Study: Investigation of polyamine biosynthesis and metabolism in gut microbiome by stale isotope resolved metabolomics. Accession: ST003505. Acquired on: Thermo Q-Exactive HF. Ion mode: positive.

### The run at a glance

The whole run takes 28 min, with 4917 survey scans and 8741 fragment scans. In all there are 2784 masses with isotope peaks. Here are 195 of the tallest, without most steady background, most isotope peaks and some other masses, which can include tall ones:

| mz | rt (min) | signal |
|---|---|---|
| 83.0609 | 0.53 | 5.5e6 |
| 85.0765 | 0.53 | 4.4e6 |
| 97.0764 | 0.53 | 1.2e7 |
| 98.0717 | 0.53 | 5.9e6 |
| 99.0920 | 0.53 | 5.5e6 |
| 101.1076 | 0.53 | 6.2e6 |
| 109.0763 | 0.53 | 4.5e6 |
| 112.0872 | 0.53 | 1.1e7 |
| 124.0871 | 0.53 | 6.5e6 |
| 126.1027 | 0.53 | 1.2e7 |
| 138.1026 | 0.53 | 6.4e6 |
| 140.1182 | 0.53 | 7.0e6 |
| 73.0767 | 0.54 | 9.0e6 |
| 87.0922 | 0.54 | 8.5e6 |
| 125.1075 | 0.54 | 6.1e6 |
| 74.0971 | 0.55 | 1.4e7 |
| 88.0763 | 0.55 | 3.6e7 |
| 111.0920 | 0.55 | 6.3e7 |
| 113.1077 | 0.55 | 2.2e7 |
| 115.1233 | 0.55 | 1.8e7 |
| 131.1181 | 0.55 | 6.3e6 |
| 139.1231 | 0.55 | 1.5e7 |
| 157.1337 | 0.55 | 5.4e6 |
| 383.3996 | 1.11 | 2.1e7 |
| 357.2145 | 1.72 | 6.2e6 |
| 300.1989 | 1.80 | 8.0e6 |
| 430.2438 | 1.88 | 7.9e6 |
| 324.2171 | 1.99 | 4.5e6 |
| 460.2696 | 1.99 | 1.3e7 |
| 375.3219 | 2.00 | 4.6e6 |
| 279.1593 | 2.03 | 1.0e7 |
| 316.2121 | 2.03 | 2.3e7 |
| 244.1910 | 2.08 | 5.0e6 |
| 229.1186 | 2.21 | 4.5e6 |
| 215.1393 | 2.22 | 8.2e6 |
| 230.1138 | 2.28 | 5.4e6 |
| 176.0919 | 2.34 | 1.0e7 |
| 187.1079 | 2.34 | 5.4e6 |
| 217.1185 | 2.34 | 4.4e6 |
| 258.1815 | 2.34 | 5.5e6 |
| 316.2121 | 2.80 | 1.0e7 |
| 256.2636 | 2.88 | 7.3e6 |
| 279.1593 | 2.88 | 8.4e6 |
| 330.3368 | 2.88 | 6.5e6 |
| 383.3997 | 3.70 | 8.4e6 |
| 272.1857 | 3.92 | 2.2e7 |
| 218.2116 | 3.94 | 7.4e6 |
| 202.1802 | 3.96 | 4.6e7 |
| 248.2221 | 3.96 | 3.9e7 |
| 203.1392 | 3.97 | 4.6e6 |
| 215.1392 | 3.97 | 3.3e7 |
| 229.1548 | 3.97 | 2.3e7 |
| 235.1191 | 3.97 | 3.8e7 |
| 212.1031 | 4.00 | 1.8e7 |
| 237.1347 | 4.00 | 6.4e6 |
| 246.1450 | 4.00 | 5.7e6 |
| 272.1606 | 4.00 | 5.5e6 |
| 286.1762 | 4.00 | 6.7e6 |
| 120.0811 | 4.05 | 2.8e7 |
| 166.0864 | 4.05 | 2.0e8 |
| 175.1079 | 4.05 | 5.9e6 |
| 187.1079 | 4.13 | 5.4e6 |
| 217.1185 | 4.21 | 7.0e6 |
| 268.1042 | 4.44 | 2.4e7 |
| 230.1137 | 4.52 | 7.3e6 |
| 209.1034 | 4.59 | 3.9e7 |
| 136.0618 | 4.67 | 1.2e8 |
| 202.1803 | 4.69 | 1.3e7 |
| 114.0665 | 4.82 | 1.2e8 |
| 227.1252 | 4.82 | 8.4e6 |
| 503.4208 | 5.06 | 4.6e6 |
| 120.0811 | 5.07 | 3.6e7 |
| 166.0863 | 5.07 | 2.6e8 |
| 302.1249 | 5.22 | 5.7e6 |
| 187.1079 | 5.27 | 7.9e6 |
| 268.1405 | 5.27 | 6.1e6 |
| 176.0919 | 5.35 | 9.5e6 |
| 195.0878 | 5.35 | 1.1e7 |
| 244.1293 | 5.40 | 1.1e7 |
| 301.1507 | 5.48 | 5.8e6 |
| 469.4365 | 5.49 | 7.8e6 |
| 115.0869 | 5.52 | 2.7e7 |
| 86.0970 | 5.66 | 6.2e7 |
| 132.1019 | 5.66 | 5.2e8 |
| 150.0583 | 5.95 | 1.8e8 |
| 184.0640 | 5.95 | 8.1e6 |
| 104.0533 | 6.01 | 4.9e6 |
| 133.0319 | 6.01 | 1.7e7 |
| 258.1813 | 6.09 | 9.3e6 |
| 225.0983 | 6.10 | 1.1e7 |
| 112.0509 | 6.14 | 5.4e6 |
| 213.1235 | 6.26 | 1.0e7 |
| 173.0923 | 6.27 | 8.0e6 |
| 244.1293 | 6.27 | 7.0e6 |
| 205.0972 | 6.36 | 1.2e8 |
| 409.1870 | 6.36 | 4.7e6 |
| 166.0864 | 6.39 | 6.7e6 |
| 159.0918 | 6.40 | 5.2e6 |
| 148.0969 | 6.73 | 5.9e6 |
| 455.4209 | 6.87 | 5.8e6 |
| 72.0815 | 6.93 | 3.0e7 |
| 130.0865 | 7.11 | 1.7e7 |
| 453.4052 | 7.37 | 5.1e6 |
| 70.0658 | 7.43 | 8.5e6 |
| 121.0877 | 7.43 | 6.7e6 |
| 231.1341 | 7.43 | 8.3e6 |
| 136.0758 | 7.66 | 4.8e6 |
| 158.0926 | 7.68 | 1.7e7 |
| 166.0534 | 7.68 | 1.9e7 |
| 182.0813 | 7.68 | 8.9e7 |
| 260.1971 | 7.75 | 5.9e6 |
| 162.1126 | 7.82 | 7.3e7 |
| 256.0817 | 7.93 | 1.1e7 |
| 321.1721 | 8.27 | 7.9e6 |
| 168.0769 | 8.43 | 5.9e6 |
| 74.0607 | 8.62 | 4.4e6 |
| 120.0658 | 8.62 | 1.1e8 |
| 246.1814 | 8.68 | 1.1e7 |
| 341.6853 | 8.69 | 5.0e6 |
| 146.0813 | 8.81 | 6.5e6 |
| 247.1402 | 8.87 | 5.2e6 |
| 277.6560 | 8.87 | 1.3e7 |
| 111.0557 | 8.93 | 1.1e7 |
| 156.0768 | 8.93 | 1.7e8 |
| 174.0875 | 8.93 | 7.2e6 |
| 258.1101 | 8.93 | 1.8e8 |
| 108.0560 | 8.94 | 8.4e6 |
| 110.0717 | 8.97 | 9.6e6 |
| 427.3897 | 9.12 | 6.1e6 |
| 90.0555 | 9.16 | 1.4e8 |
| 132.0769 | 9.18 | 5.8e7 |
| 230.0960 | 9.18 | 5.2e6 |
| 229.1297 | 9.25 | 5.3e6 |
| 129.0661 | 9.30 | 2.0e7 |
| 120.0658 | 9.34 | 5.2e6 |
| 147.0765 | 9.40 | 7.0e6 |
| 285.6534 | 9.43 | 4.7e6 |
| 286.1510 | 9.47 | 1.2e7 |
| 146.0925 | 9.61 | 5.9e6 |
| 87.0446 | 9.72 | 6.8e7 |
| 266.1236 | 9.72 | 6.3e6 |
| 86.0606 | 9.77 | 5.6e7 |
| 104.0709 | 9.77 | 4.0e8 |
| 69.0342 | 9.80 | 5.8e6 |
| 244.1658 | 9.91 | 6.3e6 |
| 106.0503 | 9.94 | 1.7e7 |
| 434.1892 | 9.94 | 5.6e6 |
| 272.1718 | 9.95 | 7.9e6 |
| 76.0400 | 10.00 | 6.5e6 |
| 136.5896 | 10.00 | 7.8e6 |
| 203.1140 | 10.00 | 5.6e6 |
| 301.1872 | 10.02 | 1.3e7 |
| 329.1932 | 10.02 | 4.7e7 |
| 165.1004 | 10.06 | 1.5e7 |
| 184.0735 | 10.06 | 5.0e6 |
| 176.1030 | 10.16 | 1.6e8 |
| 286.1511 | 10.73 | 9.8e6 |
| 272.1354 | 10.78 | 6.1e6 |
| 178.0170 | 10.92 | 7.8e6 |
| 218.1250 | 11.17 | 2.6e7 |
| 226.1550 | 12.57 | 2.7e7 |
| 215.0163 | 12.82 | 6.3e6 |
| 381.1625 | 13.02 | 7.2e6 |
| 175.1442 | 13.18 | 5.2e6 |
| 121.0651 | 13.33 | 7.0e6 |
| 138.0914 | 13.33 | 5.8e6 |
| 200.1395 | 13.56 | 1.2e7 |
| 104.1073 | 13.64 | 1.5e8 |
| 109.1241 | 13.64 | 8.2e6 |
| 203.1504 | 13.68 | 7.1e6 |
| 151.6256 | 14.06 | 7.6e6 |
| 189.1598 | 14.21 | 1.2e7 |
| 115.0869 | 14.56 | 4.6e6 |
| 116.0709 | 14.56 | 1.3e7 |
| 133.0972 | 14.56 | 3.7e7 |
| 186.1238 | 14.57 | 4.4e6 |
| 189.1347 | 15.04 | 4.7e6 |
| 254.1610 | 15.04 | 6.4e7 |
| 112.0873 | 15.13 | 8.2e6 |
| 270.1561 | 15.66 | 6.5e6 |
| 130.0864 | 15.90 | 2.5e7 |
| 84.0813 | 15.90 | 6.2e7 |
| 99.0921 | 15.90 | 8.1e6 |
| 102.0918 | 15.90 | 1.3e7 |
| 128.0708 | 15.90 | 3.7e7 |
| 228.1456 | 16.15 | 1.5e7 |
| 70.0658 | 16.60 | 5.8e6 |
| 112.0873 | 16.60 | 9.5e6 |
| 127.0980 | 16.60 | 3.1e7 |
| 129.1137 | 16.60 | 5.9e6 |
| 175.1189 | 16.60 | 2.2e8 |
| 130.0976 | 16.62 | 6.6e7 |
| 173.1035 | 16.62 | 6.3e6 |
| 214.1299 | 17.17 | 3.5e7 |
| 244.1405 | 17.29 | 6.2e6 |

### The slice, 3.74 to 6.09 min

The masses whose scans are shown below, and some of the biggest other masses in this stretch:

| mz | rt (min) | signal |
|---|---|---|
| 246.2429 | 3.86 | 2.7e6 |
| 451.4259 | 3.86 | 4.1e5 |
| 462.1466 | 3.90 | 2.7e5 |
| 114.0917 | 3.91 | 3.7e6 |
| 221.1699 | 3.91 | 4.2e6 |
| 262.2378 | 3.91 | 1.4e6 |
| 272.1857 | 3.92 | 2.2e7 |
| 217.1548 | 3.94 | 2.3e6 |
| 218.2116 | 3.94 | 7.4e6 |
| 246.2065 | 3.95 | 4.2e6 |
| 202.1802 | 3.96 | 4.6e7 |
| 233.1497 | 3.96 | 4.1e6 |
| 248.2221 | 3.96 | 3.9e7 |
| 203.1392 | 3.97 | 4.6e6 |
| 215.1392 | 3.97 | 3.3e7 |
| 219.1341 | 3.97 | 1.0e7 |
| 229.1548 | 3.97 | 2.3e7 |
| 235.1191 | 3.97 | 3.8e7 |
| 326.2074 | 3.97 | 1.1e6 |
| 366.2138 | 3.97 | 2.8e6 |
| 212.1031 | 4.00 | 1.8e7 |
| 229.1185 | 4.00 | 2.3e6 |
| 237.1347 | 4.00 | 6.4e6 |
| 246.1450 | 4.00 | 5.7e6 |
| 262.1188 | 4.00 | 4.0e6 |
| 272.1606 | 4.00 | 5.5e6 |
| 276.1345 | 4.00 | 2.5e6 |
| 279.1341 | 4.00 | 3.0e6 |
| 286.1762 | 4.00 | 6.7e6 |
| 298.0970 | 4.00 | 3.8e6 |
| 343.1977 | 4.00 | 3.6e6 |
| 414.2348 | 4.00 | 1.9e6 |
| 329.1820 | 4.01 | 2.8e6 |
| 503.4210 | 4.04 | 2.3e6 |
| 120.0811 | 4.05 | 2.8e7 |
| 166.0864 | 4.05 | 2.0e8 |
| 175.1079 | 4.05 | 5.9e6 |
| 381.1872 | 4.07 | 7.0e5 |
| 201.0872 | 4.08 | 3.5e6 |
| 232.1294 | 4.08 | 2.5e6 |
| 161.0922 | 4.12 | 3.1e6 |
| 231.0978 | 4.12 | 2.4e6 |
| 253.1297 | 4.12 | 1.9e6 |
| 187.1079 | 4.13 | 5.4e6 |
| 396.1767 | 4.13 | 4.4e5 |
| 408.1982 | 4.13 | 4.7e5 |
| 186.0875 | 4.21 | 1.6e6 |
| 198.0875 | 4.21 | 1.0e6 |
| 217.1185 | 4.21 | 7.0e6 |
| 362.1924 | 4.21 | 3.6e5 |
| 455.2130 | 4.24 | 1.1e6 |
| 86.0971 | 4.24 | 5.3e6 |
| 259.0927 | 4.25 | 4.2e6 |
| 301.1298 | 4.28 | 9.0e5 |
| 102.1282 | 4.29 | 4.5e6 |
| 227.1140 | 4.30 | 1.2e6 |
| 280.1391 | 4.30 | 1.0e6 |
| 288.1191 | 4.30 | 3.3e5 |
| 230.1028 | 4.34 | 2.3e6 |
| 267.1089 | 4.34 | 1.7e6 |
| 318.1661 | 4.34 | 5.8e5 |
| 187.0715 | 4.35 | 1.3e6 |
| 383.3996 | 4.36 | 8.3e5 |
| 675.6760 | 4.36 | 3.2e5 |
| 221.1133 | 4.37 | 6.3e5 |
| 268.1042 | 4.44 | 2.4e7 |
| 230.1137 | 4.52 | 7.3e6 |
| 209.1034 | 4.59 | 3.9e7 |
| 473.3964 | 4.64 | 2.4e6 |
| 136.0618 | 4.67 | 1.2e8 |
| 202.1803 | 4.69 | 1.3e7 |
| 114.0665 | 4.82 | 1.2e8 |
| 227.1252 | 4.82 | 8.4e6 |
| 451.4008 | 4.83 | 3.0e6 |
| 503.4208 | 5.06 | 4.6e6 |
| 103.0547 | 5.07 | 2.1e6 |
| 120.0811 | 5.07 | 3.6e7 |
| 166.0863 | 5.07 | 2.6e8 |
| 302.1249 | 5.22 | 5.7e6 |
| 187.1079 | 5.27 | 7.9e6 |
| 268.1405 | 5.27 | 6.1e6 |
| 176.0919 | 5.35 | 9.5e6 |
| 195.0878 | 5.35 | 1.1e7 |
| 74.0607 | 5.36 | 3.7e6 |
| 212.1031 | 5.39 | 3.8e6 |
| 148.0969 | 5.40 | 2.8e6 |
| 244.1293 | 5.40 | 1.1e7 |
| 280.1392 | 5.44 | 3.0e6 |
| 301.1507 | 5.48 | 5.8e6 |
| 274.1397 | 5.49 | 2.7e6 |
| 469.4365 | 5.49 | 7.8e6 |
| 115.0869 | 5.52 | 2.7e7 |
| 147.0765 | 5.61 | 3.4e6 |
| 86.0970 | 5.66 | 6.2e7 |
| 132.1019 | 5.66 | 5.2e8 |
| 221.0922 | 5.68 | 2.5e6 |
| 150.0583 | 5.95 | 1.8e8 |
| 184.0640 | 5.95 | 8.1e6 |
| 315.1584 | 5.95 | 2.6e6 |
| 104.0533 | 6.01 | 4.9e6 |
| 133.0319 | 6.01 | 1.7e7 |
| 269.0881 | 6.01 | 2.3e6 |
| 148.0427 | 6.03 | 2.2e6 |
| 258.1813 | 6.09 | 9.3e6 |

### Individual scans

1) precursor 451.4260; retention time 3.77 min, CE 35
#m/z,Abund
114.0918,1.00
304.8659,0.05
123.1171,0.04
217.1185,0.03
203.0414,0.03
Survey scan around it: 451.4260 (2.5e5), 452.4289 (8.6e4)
Best ion formula, uncertain: C28H55N2O2+. This ion alone may not settle the call.
Fragment ions:
m/z 114.0918 C6H12NO+
m/z 123.1171 C9H15+

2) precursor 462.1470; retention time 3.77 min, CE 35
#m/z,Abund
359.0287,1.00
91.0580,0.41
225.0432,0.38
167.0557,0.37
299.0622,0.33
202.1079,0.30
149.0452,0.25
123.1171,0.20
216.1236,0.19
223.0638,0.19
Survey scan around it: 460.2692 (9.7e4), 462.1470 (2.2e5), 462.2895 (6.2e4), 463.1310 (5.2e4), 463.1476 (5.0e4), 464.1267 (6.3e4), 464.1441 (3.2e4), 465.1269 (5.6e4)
Reads as siloxane background ion.

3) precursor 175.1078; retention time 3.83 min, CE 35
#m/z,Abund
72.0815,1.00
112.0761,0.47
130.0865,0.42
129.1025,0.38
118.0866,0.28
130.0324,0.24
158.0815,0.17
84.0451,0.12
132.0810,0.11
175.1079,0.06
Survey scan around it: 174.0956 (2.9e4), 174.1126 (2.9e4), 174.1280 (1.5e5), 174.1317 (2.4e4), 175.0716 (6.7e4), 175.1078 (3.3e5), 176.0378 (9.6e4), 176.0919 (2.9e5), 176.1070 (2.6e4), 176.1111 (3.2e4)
Best ion formula, uncertain: C7H15N2O3+. The call may need more than this one scan.
Fragment ions:
m/z 72.0815 C4H10N+
m/z 84.0451 C4H6NO+ loss of C3H9NO2
m/z 112.0761 C6H10NO+ loss of CH5NO2
m/z 118.0866 C5H12NO2+ loss of C2H3NO
m/z 129.1025 C6H13N2O+ loss of CH2O2
m/z 130.0865 C6H12NO2+ loss of CH3NO
m/z 158.0815 C7H12NO3+ loss of NH3
m/z 175.1079 C7H15N2O3+ precursor
Chance of each structure for C7H14N2O3 [M+H]+:
41% Gly-Val, CC(C)C(NC(=O)CN)C(=O)O
3% Glycylnorvaline, CCCC(NC(=O)CN)C(=O)O
56% other

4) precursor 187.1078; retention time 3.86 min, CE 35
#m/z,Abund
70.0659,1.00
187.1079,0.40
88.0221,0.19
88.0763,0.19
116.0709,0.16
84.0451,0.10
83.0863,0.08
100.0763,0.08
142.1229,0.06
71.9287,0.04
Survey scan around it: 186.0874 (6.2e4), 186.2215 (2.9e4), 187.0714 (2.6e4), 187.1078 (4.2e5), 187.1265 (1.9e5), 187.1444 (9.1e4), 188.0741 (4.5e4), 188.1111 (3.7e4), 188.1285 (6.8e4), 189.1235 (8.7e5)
C8H15N2O3+; most likely C8H14N2O3 as [M+H]+. No structure assigned. Likely class: Carboxylic acids and derivatives.
Fragment ions:
m/z 70.0659 C4H8N+
m/z 83.0863 C6H11+
m/z 84.0451 C4H6NO+
m/z 88.0763 C4H10NO+ loss of C4H5NO2
m/z 100.0763 C5H10NO+ loss of C3H5NO2
m/z 116.0709 C5H10NO2+ loss of C3H5NO
m/z 187.1079 C8H15N2O3+ precursor
Chance of each structure for C8H14N2O3 [M+H]+:
23% H-pro-ala-oh, CC(NC(=O)C1CCCN1)C(=O)O
77% other

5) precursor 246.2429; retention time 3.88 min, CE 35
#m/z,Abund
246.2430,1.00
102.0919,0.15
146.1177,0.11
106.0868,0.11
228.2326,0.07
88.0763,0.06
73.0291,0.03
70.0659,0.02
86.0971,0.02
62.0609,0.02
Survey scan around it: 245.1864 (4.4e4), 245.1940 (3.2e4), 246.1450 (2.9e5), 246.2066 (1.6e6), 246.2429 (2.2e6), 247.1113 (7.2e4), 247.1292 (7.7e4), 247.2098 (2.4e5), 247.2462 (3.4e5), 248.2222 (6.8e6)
Composition C14H32NO2+; not identified further.
Fragment ions:
m/z 73.0291 C3H5O2+
m/z 228.2326 C14H30NO+ loss of H2O
m/z 246.2430 C14H32NO2+ precursor

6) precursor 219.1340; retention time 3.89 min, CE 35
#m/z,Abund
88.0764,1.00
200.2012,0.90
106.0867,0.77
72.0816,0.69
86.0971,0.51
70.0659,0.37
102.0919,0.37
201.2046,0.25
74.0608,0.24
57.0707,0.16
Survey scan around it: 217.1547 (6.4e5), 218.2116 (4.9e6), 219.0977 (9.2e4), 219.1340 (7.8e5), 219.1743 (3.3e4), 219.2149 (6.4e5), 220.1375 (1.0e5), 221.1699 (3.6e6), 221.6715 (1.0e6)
Composition C9H19N2O4+; not identified further.
Fragment ions:
m/z 57.0707 C4H9+
m/z 70.0659 C4H8N+
m/z 72.0816 C4H10N+
m/z 74.0608 C3H8NO+
m/z 86.0971 C5H12N+
m/z 88.0764 C4H10NO+
m/z 102.0919 C5H12NO+
m/z 106.0867 C4H12NO2+

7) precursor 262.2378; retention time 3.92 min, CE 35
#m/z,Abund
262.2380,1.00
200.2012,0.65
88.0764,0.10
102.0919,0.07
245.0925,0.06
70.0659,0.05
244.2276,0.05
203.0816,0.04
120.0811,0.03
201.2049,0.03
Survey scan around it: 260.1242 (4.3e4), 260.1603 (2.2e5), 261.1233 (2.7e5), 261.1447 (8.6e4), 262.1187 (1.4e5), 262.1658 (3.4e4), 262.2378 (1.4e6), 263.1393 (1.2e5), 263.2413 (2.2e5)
Composition C14H32NO3+; not identified further. Likely class: Organonitrogen compounds.
Fragment ions:
m/z 70.0659 C4H8N+
m/z 88.0764 C4H10NO+
m/z 102.0919 C5H12NO+
m/z 200.2012 C12H26NO+ loss of C2H6O2
m/z 244.2276 C14H30NO2+ loss of H2O
m/z 262.2380 C14H32NO3+ precursor

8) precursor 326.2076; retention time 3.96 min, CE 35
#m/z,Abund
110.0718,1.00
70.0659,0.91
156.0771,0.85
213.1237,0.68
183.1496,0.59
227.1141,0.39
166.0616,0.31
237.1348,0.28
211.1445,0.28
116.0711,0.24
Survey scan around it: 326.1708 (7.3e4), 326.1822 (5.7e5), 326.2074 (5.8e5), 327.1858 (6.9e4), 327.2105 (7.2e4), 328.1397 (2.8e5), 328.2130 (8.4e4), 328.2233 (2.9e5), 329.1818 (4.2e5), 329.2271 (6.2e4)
C16H28N3O4+; most likely C16H27N3O4 as [M+H]+. No structure assigned. The spectrum may be mixed.
Fragment ions:
m/z 70.0659 C4H8N+
m/z 110.0718 C5H8N3+
m/z 116.0711 C5H10NO2+
m/z 156.0771 C6H10N3O2+
m/z 166.0616 C7H8N3O2+
m/z 183.1496 C10H19N2O+
m/z 211.1445 C11H19N2O2+
m/z 213.1237 C10H17N2O3+

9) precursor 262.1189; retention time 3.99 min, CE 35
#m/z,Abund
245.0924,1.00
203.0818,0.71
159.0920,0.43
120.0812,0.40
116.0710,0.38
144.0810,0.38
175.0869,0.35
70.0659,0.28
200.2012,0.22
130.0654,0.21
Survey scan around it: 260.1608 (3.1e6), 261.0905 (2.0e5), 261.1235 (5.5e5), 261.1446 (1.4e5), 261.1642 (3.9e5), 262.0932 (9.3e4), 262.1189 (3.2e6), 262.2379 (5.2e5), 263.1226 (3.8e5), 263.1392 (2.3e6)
[M+H]+ of C13H15N3O3; a weak lead is Trp-gly, NC(Cc1c[nH]c2ccccc12)C(=O)NCC(=O)O or something close to it.
Fragment ions:
m/z 70.0659 C4H8N+
m/z 116.0710 C5H10NO2+
m/z 120.0812 C8H10N+
m/z 130.0654 C9H8N+
m/z 144.0810 C10H10N+
m/z 159.0920 C10H11N2+
m/z 175.0869 C10H11N2O+ loss of C3H5NO2
m/z 203.0818 C11H11N2O2+ loss of C2H5NO
m/z 245.0924 C13H13N2O3+ loss of NH3
Chance of each structure for C13H15N3O3 [M+H]+:
12% Trp-gly, NC(Cc1c[nH]c2ccccc12)C(=O)NCC(=O)O
88% other

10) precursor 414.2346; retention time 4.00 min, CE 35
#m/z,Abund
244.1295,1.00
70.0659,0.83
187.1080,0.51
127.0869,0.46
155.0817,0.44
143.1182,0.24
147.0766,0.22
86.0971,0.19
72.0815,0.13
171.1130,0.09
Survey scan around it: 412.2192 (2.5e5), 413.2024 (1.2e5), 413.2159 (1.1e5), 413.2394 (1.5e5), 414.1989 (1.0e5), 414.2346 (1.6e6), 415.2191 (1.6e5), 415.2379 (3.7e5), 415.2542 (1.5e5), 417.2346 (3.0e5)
[M+H]+ of C18H31N5O6; a weak lead is CC(N)C(=O)NC(C(=O)NCC(=O)N1CCCC1C(=O)NC(C)C(=O)O)C(C)C or something close to it. Likely class: Polypeptides.
Fragment ions:
m/z 70.0659 C4H8N+
m/z 72.0815 C4H10N+
m/z 86.0971 C5H12N+
m/z 127.0869 C6H11N2O+
m/z 143.1182 C7H15N2O+
m/z 147.0766 C5H11N2O3+
m/z 155.0817 C7H11N2O2+
m/z 171.1130 C8H15N2O2+
m/z 187.1080 C8H15N2O3+
m/z 244.1295 C10H18N3O4+
Chance of each structure for C18H31N5O6 [M+H]+:
39% CC(N)C(=O)NC(C(=O)NCC(=O)N1CCCC1C(=O)NC(C)C(=O)O)C(C)C
3% CC(NC(=O)C1CCCN1C(=O)CNC(=O)C(C)NC(=O)C(N)C(C)C)C(=O)O (in silico)
58% other

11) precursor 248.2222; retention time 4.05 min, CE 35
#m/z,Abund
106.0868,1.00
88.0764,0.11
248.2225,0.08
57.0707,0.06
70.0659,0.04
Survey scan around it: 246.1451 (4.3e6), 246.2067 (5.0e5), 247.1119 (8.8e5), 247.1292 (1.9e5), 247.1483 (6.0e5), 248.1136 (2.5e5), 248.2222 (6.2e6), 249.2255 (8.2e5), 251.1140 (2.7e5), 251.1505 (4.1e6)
C13H30NO3+; most likely C13H29NO3 as [M+H]+. No structure assigned.
Fragment ions:
m/z 57.0707 C4H9+
m/z 88.0764 C4H10NO+
m/z 106.0868 C4H12NO2+
m/z 248.2225 C13H30NO3+ precursor

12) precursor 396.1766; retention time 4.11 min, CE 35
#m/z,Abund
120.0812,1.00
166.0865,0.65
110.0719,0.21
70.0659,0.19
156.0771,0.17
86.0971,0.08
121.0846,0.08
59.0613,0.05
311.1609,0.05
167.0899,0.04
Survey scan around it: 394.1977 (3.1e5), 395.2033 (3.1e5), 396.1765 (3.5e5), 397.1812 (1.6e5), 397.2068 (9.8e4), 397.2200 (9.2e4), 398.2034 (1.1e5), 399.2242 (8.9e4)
Low-mass fragments fit 156.0771 C6H10N3O2+, 120.0812 C8H10N+, 110.0719 C5H8N3+, 86.0971 C5H12N+, 70.0659 C4H8N+. Commonly read as 120.0812 (phenylalanine immonium), 110.0719 (histidine immonium), 70.0659 (proline immonium), though other structures fit.

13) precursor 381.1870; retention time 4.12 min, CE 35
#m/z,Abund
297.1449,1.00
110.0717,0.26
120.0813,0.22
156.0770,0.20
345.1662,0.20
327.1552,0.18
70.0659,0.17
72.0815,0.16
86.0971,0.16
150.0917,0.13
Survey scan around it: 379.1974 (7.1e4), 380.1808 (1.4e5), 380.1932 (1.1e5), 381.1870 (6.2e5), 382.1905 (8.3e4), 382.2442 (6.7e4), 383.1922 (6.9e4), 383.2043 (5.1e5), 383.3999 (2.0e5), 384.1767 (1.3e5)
Best ion formula, uncertain: C15H29N2O9+. The call may need more than this one scan.
Fragment ions:
m/z 70.0659 C4H8N+
m/z 72.0815 C4H10N+
m/z 86.0971 C5H12N+
m/z 120.0813 C8H10N+
m/z 150.0917 C9H12NO+
m/z 297.1449 C14H21N2O5+
m/z 345.1662 C15H25N2O7+ loss of 2 H2O

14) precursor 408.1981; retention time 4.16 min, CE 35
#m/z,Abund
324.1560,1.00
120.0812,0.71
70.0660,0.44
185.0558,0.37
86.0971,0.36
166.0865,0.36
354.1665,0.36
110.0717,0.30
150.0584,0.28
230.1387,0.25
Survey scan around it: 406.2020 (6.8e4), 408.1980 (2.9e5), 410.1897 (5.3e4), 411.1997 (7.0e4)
Neutral losses: 3 H2O to 354.1665. Low-mass fragments fit 120.0812 C8H10N+, 110.0717 C5H8N3+, 86.0971 C5H12N+. Commonly read as 120.0812 (phenylalanine immonium), 110.0717 (histidine immonium), 86.0971 (leucine or isoleucine immonium), though other structures fit.

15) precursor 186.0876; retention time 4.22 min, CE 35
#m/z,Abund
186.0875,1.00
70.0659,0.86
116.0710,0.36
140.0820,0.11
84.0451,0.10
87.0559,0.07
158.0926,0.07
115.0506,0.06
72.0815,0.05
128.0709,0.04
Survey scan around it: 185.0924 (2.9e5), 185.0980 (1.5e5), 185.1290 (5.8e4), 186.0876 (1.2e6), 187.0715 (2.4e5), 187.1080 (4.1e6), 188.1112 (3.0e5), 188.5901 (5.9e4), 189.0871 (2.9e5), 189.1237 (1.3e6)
Best ion formula, uncertain: C7H12N3O3+. The call may need more than this one scan.
Fragment ions:
m/z 70.0659 C4H8N+
m/z 72.0815 C4H10N+
m/z 84.0451 C4H6NO+
m/z 87.0559 C3H7N2O+ loss of C4H5NO2
m/z 115.0506 C4H7N2O2+ loss of C3H5NO
m/z 116.0710 C5H10NO2+ loss of C2H2N2O
m/z 128.0709 C6H10NO2+ loss of CH2N2O
m/z 140.0820 C6H10N3O+ loss of CH2O2
m/z 158.0926 C6H12N3O2+ loss of CO
m/z 186.0875 C7H12N3O3+ precursor

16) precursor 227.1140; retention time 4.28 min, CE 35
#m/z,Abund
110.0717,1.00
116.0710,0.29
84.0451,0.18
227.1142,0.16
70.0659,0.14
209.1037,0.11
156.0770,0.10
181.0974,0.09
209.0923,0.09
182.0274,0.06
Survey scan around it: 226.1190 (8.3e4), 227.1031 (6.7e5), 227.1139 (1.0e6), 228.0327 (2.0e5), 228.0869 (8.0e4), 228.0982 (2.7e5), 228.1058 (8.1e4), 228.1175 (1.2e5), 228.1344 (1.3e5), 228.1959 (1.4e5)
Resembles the [M+H]+ spectrum of histidyl-dl-valine (CC(C)C(NC(=O)C(N)Cc1c[nH]cn1)C(=O)O, m/z 255.1452); the precursor differs by -C2H4. Likely C9H14N4O3, observed as [M+H]+. The formula is firmer than the structure.
Fragment ions:
m/z 70.0659 C4H8N+
m/z 84.0451 C4H6NO+
m/z 110.0717 C5H8N3+
m/z 116.0710 C5H10NO2+
m/z 156.0770 C6H10N3O2+ loss of C3H5NO
m/z 209.1037 C9H13N4O2+ loss of H2O
m/z 227.1142 C9H15N4O3+ precursor

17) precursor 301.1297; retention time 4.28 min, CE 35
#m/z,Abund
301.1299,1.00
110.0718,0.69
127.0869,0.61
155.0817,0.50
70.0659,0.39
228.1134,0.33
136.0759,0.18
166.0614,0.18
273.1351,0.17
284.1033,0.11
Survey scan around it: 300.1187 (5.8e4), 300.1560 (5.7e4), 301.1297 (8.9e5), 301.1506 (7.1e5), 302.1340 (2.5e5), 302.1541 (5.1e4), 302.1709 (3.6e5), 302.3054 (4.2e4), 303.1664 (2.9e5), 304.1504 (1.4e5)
Composition C15H17N4O3+; not identified further. This ion alone may not settle the call.
Fragment ions:
m/z 70.0659 C4H8N+
m/z 110.0718 C5H8N3+
m/z 127.0869 C6H11N2O+
m/z 136.0759 C8H10NO+
m/z 155.0817 C7H11N2O2+
m/z 166.0614 C7H8N3O2+
m/z 228.1134 C13H14N3O+ loss of C2H3NO2
m/z 273.1351 C14H17N4O2+ loss of CO
m/z 284.1033 C15H14N3O3+ loss of NH3
m/z 301.1299 C15H17N4O3+ precursor

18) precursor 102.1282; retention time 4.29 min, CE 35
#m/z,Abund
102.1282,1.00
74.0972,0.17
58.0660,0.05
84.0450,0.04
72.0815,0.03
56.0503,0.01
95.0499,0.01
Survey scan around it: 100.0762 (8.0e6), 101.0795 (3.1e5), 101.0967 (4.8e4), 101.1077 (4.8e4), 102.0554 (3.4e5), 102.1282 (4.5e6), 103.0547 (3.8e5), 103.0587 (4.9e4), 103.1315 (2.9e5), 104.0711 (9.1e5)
C6H16N+; most likely C6H15N as [M+H]+. No structure assigned.
Fragment ions:
m/z 58.0660 C3H8N+ loss of C3H8
m/z 72.0815 C4H10N+ loss of C2H6
m/z 74.0972 C4H12N+ loss of C2H4
m/z 102.1282 C6H16N+ precursor
Chance of each structure for C6H15N [M+H]+:
55% Triethylamine, CCN(CC)CC
45% other

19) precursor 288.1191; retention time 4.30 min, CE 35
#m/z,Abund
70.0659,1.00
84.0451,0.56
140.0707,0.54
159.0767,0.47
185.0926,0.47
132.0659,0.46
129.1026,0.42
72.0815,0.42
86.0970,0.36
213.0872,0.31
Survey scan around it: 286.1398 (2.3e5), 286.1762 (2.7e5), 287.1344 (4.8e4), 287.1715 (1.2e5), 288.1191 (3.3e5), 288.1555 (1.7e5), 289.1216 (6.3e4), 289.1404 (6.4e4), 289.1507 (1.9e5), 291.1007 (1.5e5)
Best ion formula, uncertain: C11H18N3O6+.
Fragment ions:
m/z 70.0659 C4H8N+
m/z 72.0815 C4H10N+
m/z 84.0451 C4H6NO+
m/z 86.0970 C5H12N+
m/z 129.1026 C6H13N2O+
m/z 132.0659 C5H10NO3+
m/z 140.0707 C7H10NO2+
m/z 159.0767 C6H11N2O3+
m/z 185.0926 C8H13N2O3+
m/z 213.0872 C9H13N2O4+ loss of C2H5NO2
Chance of each structure for C11H17N3O6 [M+H]+:
8% Asp-Pro-Gly, NC(CC(=O)O)C(=O)N1CCCC1C(=O)NCC(=O)O
7% Pro-Asp-Gly, O=C(O)CNC(=O)C(CC(=O)O)NC(=O)C1CCCN1
85% other

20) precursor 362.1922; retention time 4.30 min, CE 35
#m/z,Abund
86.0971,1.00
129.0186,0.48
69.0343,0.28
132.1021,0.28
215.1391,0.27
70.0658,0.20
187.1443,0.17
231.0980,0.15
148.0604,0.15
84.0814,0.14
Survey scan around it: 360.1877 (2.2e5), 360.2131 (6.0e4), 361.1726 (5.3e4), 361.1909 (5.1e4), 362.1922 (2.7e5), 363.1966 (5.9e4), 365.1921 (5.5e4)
C15H28N3O7+; most likely C15H27N3O7 as [M+H]+. No structure assigned.
Fragment ions:
m/z 69.0343 C4H5O+
m/z 70.0658 C4H8N+
m/z 84.0814 C5H10N+
m/z 86.0971 C5H12N+
m/z 129.0186 C5H5O4+
m/z 132.1021 C6H14NO2+
m/z 148.0604 C5H10NO4+
m/z 187.1443 C9H19N2O2+
m/z 215.1391 C10H19N2O3+
m/z 231.0980 C9H15N2O5+
Chance of each structure for C15H27N3O7 [M+H]+:
12% Leu-Thr-Glu, CC(C)CC(N)C(=O)NC(C(=O)NC(CCC(=O)O)C(=O)O)C(C)O
9% Ile-Glu-Thr, CCC(C)C(N)C(=O)NC(CCC(=O)O)C(=O)NC(C(=O)O)C(C)O
9% Leu-Glu-Thr, CC(C)CC(N)C(=O)NC(CCC(=O)O)C(=O)NC(C(=O)O)C(C)O
3% CC(C)CC(N)C(=O)NC(CCO)C(=O)NC(CCC(=O)O)C(=O)O (in silico)
67% other

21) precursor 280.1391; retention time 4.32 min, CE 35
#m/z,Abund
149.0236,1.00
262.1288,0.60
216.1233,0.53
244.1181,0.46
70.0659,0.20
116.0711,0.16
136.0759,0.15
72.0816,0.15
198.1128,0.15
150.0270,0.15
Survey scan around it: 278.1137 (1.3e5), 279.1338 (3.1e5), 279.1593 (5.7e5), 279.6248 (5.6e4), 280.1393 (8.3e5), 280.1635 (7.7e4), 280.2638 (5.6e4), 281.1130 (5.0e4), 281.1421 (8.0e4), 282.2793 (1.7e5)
C11H22NO7+; most likely C11H21NO7 as [M+H]+. No structure assigned.
Fragment ions:
m/z 70.0659 C4H8N+
m/z 72.0816 C4H10N+
m/z 116.0711 C5H10NO2+
m/z 136.0759 C8H10NO+
m/z 149.0236 C8H5O3+
m/z 198.1128 C10H16NO3+
m/z 216.1233 C10H18NO4+ loss of CH2O2 + H2O
m/z 244.1181 C11H18NO5+ loss of 2 H2O
m/z 262.1288 C11H20NO6+ loss of H2O

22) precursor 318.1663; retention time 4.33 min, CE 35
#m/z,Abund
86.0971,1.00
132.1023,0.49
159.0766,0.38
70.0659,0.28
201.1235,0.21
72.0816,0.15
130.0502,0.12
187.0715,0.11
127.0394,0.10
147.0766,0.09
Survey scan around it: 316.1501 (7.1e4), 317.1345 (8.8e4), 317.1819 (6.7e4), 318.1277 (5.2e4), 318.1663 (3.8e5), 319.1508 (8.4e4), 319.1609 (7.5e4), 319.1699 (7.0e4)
C13H24N3O6+; most likely C13H23N3O6 as [M+H]+. No structure assigned.
Fragment ions:
m/z 70.0659 C4H8N+
m/z 72.0816 C4H10N+
m/z 86.0971 C5H12N+
m/z 127.0394 C6H7O3+
m/z 130.0502 C5H8NO3+
m/z 132.1023 C6H14NO2+
m/z 147.0766 C5H11N2O3+
m/z 159.0766 C6H11N2O3+
m/z 187.0715 C7H11N2O4+
m/z 201.1235 C9H17N2O3+

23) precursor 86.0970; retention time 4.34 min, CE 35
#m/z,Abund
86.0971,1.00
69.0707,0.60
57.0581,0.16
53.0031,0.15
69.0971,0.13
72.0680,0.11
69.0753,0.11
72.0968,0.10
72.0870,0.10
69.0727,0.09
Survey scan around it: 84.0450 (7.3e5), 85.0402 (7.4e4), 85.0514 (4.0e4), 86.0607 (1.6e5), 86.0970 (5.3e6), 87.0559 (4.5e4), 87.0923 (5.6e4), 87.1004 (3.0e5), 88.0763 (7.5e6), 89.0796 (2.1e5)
Neutral losses: NH3 to 69.0707. Low-mass fragments fit 69.0707 C5H9+.

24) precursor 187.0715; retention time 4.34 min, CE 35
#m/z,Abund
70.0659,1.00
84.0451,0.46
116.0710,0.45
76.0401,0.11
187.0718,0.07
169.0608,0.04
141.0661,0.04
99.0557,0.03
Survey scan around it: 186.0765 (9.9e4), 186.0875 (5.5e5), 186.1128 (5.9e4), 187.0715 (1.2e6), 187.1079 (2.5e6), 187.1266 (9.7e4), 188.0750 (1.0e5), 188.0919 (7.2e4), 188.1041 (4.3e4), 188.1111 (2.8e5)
Composition C7H11N2O4+; not identified further.
Fragment ions:
m/z 70.0659 C4H8N+
m/z 76.0401 C2H6NO2+
m/z 84.0451 C4H6NO+
m/z 116.0710 C5H10NO2+ loss of C2HNO2
m/z 169.0608 C7H9N2O3+ loss of H2O
m/z 187.0718 C7H11N2O4+ precursor

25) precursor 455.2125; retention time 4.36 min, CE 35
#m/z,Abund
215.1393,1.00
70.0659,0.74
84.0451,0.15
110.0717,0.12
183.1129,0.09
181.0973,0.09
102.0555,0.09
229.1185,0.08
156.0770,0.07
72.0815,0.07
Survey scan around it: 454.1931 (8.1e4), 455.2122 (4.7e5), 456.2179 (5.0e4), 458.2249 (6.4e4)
C20H31N4O8+; most likely C20H30N4O8 as [M+H]+. No structure assigned.
Fragment ions:
m/z 70.0659 C4H8N+
m/z 72.0815 C4H10N+
m/z 84.0451 C4H6NO+
m/z 102.0555 C4H8NO2+
m/z 110.0717 C5H8N3+
m/z 156.0770 C6H10N3O2+
m/z 181.0973 C9H13N2O2+
m/z 183.1129 C9H15N2O2+
m/z 215.1393 C10H19N2O3+
m/z 229.1185 C10H17N2O4+
Chance of each structure:
13% CC(C)C(NC(=O)C1CCCN1C(=O)C(CCC(=O)O)NC(=O)C1CCC(=O)N1)C(=O)O as [M+H]+ (in silico)
3% CC(C)C(NC(=O)C1CCCN1C(=O)C(CCC(=O)O)NC(=O)C(N)CCC(=O)O)C(=O)O as [M+H-H2O]+ (in silico)
84% other

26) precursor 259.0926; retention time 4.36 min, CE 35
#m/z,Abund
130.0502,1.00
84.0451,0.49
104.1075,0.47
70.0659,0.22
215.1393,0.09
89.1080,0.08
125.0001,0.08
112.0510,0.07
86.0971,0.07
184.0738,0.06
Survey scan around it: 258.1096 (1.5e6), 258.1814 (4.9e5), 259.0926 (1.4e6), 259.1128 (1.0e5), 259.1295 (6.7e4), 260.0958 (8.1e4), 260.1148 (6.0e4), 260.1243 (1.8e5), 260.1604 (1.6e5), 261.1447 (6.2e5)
Composition C10H15N2O6+; not identified further.
Fragment ions:
m/z 70.0659 C4H8N+
m/z 84.0451 C4H6NO+
m/z 86.0971 C5H12N+
m/z 130.0502 C5H8NO3+

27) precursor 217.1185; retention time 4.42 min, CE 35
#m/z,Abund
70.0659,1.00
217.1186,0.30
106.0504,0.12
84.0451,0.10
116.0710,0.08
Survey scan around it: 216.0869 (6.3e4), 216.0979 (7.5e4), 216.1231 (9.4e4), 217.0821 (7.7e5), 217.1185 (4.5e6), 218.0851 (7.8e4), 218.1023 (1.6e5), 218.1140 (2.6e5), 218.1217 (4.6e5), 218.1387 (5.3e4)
[M+H]+ of C9H16N2O4; a weak lead is prolylthreonine, CC(O)C(NC(=O)C1CCCN1)C(=O)O or something close to it.
Fragment ions:
m/z 70.0659 C4H8N+
m/z 84.0451 C4H6NO+
m/z 106.0504 C3H8NO3+
m/z 116.0710 C5H10NO2+
m/z 217.1186 C9H17N2O4+ precursor

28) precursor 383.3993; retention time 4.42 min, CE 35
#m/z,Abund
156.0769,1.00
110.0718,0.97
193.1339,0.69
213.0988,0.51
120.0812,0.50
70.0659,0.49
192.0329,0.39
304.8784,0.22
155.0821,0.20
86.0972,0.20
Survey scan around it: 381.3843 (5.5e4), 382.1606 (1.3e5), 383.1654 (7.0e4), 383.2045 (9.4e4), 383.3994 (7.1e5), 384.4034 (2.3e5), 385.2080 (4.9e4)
Best ion formula, uncertain: C24H51N2O+. This ion alone may not settle the call.

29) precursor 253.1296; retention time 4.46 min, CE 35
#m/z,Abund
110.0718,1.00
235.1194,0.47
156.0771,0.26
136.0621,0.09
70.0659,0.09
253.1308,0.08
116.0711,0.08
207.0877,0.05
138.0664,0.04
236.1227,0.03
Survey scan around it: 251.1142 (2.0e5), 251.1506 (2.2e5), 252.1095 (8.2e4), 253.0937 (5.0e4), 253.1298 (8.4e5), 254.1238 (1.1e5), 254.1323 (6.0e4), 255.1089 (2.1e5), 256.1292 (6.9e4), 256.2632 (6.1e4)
[M+H]+ of C11H16N4O3; a weak lead is Histidylproline, NC(Cc1c[nH]cn1)C(=O)N1CCCC1C(=O)O or something close to it.
Fragment ions:
m/z 70.0659 C4H8N+
m/z 110.0718 C5H8N3+
m/z 116.0711 C5H10NO2+
m/z 138.0664 C6H8N3O+
m/z 156.0771 C6H10N3O2+ loss of C5H7NO
m/z 207.0877 C9H11N4O2+ loss of C2H6O
m/z 235.1194 C11H15N4O2+ loss of H2O
m/z 253.1308 C11H17N4O3+ precursor
Chance of each structure for C11H16N4O3 [M+H]+:
43% Histidylproline, NC(Cc1c[nH]cn1)C(=O)N1CCCC1C(=O)O
3% Pro-His, O=C(O)C(Cc1cnc[nH]1)NC(=O)C1CCCN1
54% other

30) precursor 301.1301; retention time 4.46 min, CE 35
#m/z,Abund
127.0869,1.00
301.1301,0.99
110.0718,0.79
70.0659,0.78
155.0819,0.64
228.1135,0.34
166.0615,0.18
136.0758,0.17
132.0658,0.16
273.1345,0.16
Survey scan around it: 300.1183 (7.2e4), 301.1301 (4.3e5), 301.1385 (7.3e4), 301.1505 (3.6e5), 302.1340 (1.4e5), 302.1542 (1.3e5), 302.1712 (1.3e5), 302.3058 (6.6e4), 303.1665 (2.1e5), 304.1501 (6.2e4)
Composition C15H17N4O3+; not identified further. A better scan would help confirm this. The spectrum may be mixed.
Fragment ions:
m/z 70.0659 C4H8N+
m/z 110.0718 C5H8N3+
m/z 127.0869 C6H11N2O+
m/z 132.0658 C5H10NO3+
m/z 136.0758 C8H10NO+
m/z 155.0819 C7H11N2O2+
m/z 166.0615 C7H8N3O2+
m/z 228.1135 C13H14N3O+ loss of C2H3NO2
m/z 301.1301 C15H17N4O3+ precursor
Chance of each structure for C15H18N4O4 [M+H-H2O]+:
19% YH dipeptide, NC(Cc1ccc(O)cc1)C(=O)NC(Cc1cnc[nH]1)C(=O)O
4% histidyltyrosine, NC(Cc1cnc[nH]1)C(=O)NC(Cc1ccc(O)cc1)C(=O)O
77% other

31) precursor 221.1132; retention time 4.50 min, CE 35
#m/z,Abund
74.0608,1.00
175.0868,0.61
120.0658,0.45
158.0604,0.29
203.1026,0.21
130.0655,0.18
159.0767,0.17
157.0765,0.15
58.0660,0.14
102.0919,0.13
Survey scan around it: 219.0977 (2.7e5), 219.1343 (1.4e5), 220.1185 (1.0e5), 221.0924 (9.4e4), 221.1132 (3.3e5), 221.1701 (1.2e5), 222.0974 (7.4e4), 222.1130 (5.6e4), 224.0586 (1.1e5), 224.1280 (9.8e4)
Likely threonyl-threonine, CC(O)C(N)C(=O)NC(C(=O)O)C(C)O or a close isomer (C8H16N2O5, [M+H]+). Likely class: Carboxylic acids and derivatives.
Fragment ions:
m/z 58.0660 C3H8N+
m/z 74.0608 C3H8NO+
m/z 102.0919 C5H12NO+
m/z 120.0658 C4H10NO3+
m/z 159.0767 C6H11N2O3+ loss of C2H6O2
m/z 203.1026 C8H15N2O4+ loss of H2O

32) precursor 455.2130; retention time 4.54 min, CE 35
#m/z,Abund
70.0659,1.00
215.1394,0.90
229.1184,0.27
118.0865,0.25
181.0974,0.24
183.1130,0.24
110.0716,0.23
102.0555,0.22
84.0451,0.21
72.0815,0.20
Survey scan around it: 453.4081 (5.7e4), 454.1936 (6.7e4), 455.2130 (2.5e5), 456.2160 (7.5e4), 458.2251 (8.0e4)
Comes out with scan 27, and the two masses fit one molecule, C9H16N2O4, as [M+H]+ there and [2M+Na]+ here. Going by this scan only: C20H31N4O8+; most likely C20H30N4O8 as [M+H]+. No structure assigned.
Fragment ions:
m/z 70.0659 C4H8N+
m/z 72.0815 C4H10N+
m/z 84.0451 C4H6NO+
m/z 102.0555 C4H8NO2+
m/z 110.0716 C5H8N3+
m/z 118.0865 C5H12NO2+
m/z 181.0974 C9H13N2O2+
m/z 183.1130 C9H15N2O2+
m/z 215.1394 C10H19N2O3+
m/z 229.1184 C10H17N2O4+
Chance of each structure for C20H30N4O8 [M+H]+:
20% CC(C)C(NC(=O)C1CCCN1C(=O)C(CCC(=O)O)NC(=O)C1CCC(=O)N1)C(=O)O (in silico)
80% other

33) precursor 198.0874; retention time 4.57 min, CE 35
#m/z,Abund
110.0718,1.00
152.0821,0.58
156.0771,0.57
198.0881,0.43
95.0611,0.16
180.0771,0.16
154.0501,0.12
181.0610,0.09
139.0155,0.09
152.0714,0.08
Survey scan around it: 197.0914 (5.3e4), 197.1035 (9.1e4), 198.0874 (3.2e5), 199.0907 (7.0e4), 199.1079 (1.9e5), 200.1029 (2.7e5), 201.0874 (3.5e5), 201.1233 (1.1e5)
Formula C8H11N3O3, ion [M+H]+. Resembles N-Acetylhistidine (CC(=O)NC(Cc1cnc[nH]1)C(=O)O) but not peak for peak; possibly an isomer.
Fragment ions:
m/z 95.0611 C5H7N2+
m/z 110.0718 C5H8N3+ loss of C3H4O3
m/z 152.0821 C7H10N3O+ loss of CH2O2
m/z 156.0771 C6H10N3O2+ loss of C2H2O
m/z 180.0771 C8H10N3O2+ loss of H2O
m/z 198.0881 C8H12N3O3+ precursor

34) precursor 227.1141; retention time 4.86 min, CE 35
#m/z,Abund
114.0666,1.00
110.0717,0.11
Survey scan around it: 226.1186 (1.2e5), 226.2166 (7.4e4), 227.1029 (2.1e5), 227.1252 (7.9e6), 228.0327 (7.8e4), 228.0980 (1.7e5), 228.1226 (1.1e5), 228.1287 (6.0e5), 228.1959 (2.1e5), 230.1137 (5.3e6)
C9H15N4O3+; most likely C9H14N4O3 as [M+H]+. No structure assigned.
Fragment ions:
m/z 110.0717 C5H8N3+
m/z 114.0666 C4H8N3O+

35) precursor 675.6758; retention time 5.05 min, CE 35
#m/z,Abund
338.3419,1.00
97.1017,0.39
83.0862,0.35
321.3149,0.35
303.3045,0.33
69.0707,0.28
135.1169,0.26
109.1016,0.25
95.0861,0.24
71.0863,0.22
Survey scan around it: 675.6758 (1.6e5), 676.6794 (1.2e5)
Composition C44H87N2O2+; not identified further.
Fragment ions:
m/z 69.0707 C5H9+
m/z 71.0863 C5H11+
m/z 83.0862 C6H11+
m/z 95.0861 C7H11+
m/z 97.1017 C7H13+
m/z 109.1016 C8H13+
m/z 135.1169 C10H15+
m/z 338.3419 C22H44NO+

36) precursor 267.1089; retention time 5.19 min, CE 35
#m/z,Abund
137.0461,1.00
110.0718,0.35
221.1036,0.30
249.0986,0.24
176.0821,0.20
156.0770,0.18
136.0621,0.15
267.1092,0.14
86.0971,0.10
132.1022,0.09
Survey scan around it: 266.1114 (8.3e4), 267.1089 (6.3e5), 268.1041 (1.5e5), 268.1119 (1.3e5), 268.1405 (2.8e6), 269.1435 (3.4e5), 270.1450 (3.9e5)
Composition C11H15N4O4+; not identified further. Likely class: Carboxylic acids and derivatives.
Fragment ions:
m/z 86.0971 C5H12N+
m/z 110.0718 C5H8N3+
m/z 137.0461 C5H5N4O+
m/z 156.0770 C6H10N3O2+
m/z 176.0821 C9H10N3O+ loss of C2H5NO3
m/z 221.1036 C10H13N4O2+ loss of CH2O2
m/z 249.0986 C11H13N4O3+ loss of H2O
m/z 267.1092 C11H15N4O4+ precursor
Chance of each structure for C11H14N4O4 [M+H]+:
14% O=C1CCC(C(=O)NC(Cc2cnc[nH]2)C(=O)O)N1
6% O=C(O)CCC1NC(=O)C(Cc2cnc[nH]2)NC1=O (in silico)
80% other

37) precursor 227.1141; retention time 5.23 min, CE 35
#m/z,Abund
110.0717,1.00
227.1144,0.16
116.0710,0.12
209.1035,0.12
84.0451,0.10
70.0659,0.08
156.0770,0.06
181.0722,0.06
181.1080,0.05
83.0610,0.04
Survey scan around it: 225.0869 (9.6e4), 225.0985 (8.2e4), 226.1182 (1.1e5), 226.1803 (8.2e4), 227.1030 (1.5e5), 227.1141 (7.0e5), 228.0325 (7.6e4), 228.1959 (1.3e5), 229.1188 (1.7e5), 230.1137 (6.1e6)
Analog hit: Histidinyl-Isoleucine | CCC(C)C(NC(=O)C(N)Cc1c[nH]cn1)C(=O)O | [M+H]+ | delta -42.0470 | -C3H6. That gives C9H14N4O3 ([M+H]+). The link is tentative.
Fragment ions:
m/z 70.0659 C4H8N+
m/z 83.0610 C4H7N2+
m/z 84.0451 C4H6NO+
m/z 110.0717 C5H8N3+
m/z 156.0770 C6H10N3O2+ loss of C3H5NO
m/z 209.1035 C9H13N4O2+ loss of H2O
m/z 227.1144 C9H15N4O3+ precursor

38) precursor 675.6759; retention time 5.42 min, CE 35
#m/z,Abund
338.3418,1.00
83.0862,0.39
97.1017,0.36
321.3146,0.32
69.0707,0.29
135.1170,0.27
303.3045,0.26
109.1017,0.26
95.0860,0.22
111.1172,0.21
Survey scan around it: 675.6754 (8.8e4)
Composition C44H87N2O2+; not identified further.
Fragment ions:
m/z 69.0707 C5H9+
m/z 83.0862 C6H11+
m/z 95.0860 C7H11+
m/z 97.1017 C7H13+
m/z 109.1017 C8H13+
m/z 111.1172 C8H15+
m/z 135.1170 C10H15+

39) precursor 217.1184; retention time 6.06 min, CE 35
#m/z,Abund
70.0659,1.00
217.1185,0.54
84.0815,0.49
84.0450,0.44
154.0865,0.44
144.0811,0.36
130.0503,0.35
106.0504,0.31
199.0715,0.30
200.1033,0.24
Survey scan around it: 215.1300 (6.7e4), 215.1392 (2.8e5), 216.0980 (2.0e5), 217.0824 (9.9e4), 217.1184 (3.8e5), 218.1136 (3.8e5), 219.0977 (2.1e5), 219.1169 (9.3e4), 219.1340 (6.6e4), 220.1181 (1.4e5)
C9H17N2O4+; most likely C9H16N2O4 as [M+H]+. No structure assigned.
Fragment ions:
m/z 70.0659 C4H8N+
m/z 84.0450 C4H6NO+
m/z 84.0815 C5H10N+
m/z 106.0504 C3H8NO3+
m/z 130.0503 C5H8NO3+ loss of C4H9NO
m/z 154.0865 C8H12NO2+ loss of CH5NO2
m/z 217.1185 C9H17N2O4+ precursor
Chance of each structure for C9H16N2O4 [M+H]+:
5% butyrylglutamine, CCCC(=O)NC(CCC(N)=O)C(=O)O
4% 3-hydroxy-2-(piperidine-2-carbonylamino)propanoic acid, O=C(O)C(CO)NC(=O)C1CCCCN1
3% 2,5-Bis(acetylamino)pentanoic acid, CC(=O)NCCCC(NC(C)=O)C(=O)O
88% other

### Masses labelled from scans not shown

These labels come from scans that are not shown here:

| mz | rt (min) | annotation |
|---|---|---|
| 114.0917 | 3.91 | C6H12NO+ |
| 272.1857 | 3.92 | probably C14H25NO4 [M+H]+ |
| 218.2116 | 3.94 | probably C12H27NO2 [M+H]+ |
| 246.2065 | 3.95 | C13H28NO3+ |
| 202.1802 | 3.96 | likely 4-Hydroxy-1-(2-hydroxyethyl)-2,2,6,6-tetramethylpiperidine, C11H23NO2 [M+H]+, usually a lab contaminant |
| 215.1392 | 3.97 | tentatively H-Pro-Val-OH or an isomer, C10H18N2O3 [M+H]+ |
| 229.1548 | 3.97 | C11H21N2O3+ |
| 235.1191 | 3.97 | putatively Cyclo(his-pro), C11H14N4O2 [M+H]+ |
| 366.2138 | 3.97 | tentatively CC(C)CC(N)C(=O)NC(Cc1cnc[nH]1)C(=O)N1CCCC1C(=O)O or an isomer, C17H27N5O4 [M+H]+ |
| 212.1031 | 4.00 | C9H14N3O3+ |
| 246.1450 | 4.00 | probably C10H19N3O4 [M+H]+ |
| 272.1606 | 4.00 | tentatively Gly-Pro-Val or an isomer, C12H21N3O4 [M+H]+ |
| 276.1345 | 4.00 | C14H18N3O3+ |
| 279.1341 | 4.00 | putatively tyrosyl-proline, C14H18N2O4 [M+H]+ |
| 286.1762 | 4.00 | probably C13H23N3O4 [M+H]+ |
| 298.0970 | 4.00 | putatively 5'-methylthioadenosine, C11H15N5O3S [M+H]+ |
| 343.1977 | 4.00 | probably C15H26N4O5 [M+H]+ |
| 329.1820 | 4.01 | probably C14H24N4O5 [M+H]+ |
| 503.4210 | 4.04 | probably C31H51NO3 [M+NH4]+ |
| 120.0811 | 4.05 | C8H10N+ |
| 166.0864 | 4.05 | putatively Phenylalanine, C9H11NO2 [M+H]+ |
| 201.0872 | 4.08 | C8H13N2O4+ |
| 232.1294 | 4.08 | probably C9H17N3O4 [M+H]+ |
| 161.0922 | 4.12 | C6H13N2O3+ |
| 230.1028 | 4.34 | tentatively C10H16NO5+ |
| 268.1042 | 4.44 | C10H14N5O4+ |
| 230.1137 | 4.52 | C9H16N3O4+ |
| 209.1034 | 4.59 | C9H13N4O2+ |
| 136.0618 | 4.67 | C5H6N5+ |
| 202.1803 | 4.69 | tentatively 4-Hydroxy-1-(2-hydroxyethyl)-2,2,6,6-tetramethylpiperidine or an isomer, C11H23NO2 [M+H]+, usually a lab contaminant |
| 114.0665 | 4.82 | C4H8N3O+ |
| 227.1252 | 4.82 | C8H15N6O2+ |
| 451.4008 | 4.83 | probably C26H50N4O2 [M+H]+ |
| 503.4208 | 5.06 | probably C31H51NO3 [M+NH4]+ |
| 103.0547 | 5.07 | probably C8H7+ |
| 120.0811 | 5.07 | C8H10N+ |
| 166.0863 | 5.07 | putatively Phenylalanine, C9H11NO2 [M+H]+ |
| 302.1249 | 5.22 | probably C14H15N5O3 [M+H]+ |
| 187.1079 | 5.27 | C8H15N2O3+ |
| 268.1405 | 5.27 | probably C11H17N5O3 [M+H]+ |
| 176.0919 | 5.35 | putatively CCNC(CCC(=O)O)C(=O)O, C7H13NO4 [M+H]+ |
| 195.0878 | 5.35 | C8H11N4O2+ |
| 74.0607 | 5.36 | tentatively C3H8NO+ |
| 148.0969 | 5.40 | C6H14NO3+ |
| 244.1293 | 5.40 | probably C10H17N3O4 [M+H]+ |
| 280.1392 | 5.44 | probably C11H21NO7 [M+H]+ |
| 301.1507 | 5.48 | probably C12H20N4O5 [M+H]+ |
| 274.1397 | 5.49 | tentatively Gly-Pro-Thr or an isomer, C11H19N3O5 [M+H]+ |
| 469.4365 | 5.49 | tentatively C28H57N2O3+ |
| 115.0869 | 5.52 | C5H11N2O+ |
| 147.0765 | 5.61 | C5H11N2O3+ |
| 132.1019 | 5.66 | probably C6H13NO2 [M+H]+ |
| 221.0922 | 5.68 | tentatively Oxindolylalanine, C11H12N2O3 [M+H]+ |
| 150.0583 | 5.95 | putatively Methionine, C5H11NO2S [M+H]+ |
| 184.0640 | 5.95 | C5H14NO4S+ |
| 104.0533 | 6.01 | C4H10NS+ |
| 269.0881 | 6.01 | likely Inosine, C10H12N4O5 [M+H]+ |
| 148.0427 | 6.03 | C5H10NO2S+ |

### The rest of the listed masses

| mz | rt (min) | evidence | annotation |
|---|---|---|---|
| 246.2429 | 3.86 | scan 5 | C14H32NO2+ |
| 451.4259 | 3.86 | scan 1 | tentatively C28H55N2O2+ |
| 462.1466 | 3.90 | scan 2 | probably a siloxane background ion |
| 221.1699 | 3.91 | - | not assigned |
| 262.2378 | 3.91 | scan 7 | C14H32NO3+ |
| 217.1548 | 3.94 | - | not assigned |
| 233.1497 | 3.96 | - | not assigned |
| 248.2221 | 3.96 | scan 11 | probably C13H29NO3 [M+H]+ |
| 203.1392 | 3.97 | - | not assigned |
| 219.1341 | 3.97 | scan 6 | C9H19N2O4+ |
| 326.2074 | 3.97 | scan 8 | probably C16H27N3O4 [M+H]+ (the spectrum may be mixed) |
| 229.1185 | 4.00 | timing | probably [M+H-NH3]+ of the molecule that gives 246.1450 (C10H19N3O4) |
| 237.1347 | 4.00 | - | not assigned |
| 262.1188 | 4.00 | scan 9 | tentatively Trp-gly or an isomer, C13H15N3O3 [M+H]+ |
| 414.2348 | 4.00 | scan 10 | tentatively CC(N)C(=O)NC(C(=O)NCC(=O)N1CCCC1C(=O)NC(C)C(=O)O)C(C)C or an isomer, C18H31N5O6 [M+H]+ |
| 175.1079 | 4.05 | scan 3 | tentatively C7H15N2O3+ |
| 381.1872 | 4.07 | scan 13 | tentatively C15H29N2O9+ |
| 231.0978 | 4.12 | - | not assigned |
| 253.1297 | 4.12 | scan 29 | tentatively Histidylproline or an isomer, C11H16N4O3 [M+H]+ |
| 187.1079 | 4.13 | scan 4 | probably C8H14N2O3 [M+H]+ |
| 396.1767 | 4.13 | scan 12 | not assigned |
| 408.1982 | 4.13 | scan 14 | not assigned |
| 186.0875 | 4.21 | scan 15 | tentatively C7H12N3O3+ |
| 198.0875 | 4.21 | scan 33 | tentatively N-Acetylhistidine or an isomer, C8H11N3O3 [M+H]+ |
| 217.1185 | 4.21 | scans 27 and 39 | tentatively prolylthreonine or an isomer, C9H16N2O4 [M+H]+ |
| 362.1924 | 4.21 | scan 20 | probably C15H27N3O7 [M+H]+ |
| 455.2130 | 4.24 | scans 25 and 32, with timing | probably C20H30N4O8 [M+H]+, though it may just be [2M+Na]+ of the molecule that gives 217.1185 (tentatively prolylthreonine or an isomer) |
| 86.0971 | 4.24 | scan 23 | not assigned |
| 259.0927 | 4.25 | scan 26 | C10H15N2O6+ |
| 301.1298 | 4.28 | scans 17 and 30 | probably C15H17N4O3+ |
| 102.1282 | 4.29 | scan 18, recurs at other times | probably C6H15N [M+H]+ (perhaps background, or a peak's tail) |
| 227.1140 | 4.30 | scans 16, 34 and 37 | probably C9H14N4O3 [M+H]+ |
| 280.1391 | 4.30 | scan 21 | probably C11H21NO7 [M+H]+ |
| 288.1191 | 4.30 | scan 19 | tentatively C11H18N3O6+ |
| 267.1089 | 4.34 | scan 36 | C11H15N4O4+ |
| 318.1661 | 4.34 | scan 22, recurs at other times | probably C13H23N3O6 [M+H]+ (perhaps background, or a peak's tail) |
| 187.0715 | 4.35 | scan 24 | C7H11N2O4+ |
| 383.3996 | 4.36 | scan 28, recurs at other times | tentatively C24H51N2O+ (perhaps background, or a peak's tail) |
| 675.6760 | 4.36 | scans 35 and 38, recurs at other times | C44H87N2O2+ (perhaps background, or a peak's tail) |
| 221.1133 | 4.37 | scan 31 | likely threonyl-threonine or an isomer, C8H16N2O5 [M+H]+ |
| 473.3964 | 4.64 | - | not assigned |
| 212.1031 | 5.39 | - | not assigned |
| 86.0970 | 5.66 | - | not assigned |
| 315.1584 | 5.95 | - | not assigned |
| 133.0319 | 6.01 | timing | probably [M+H-NH3]+ of the molecule that gives 150.0583 (putatively Methionine) |
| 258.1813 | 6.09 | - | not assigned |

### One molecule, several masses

- At 4.00 min, 2 masses probably come from one molecule, C10H19N3O4: 246.1450 [M+H]+ and 229.1185 [M+H-NH3]+.
- At 5.95 min, 2 masses probably come from one molecule, putatively Methionine (C5H11NO2S): 150.0583 [M+H]+ and 133.0319 [M+H-NH3]+.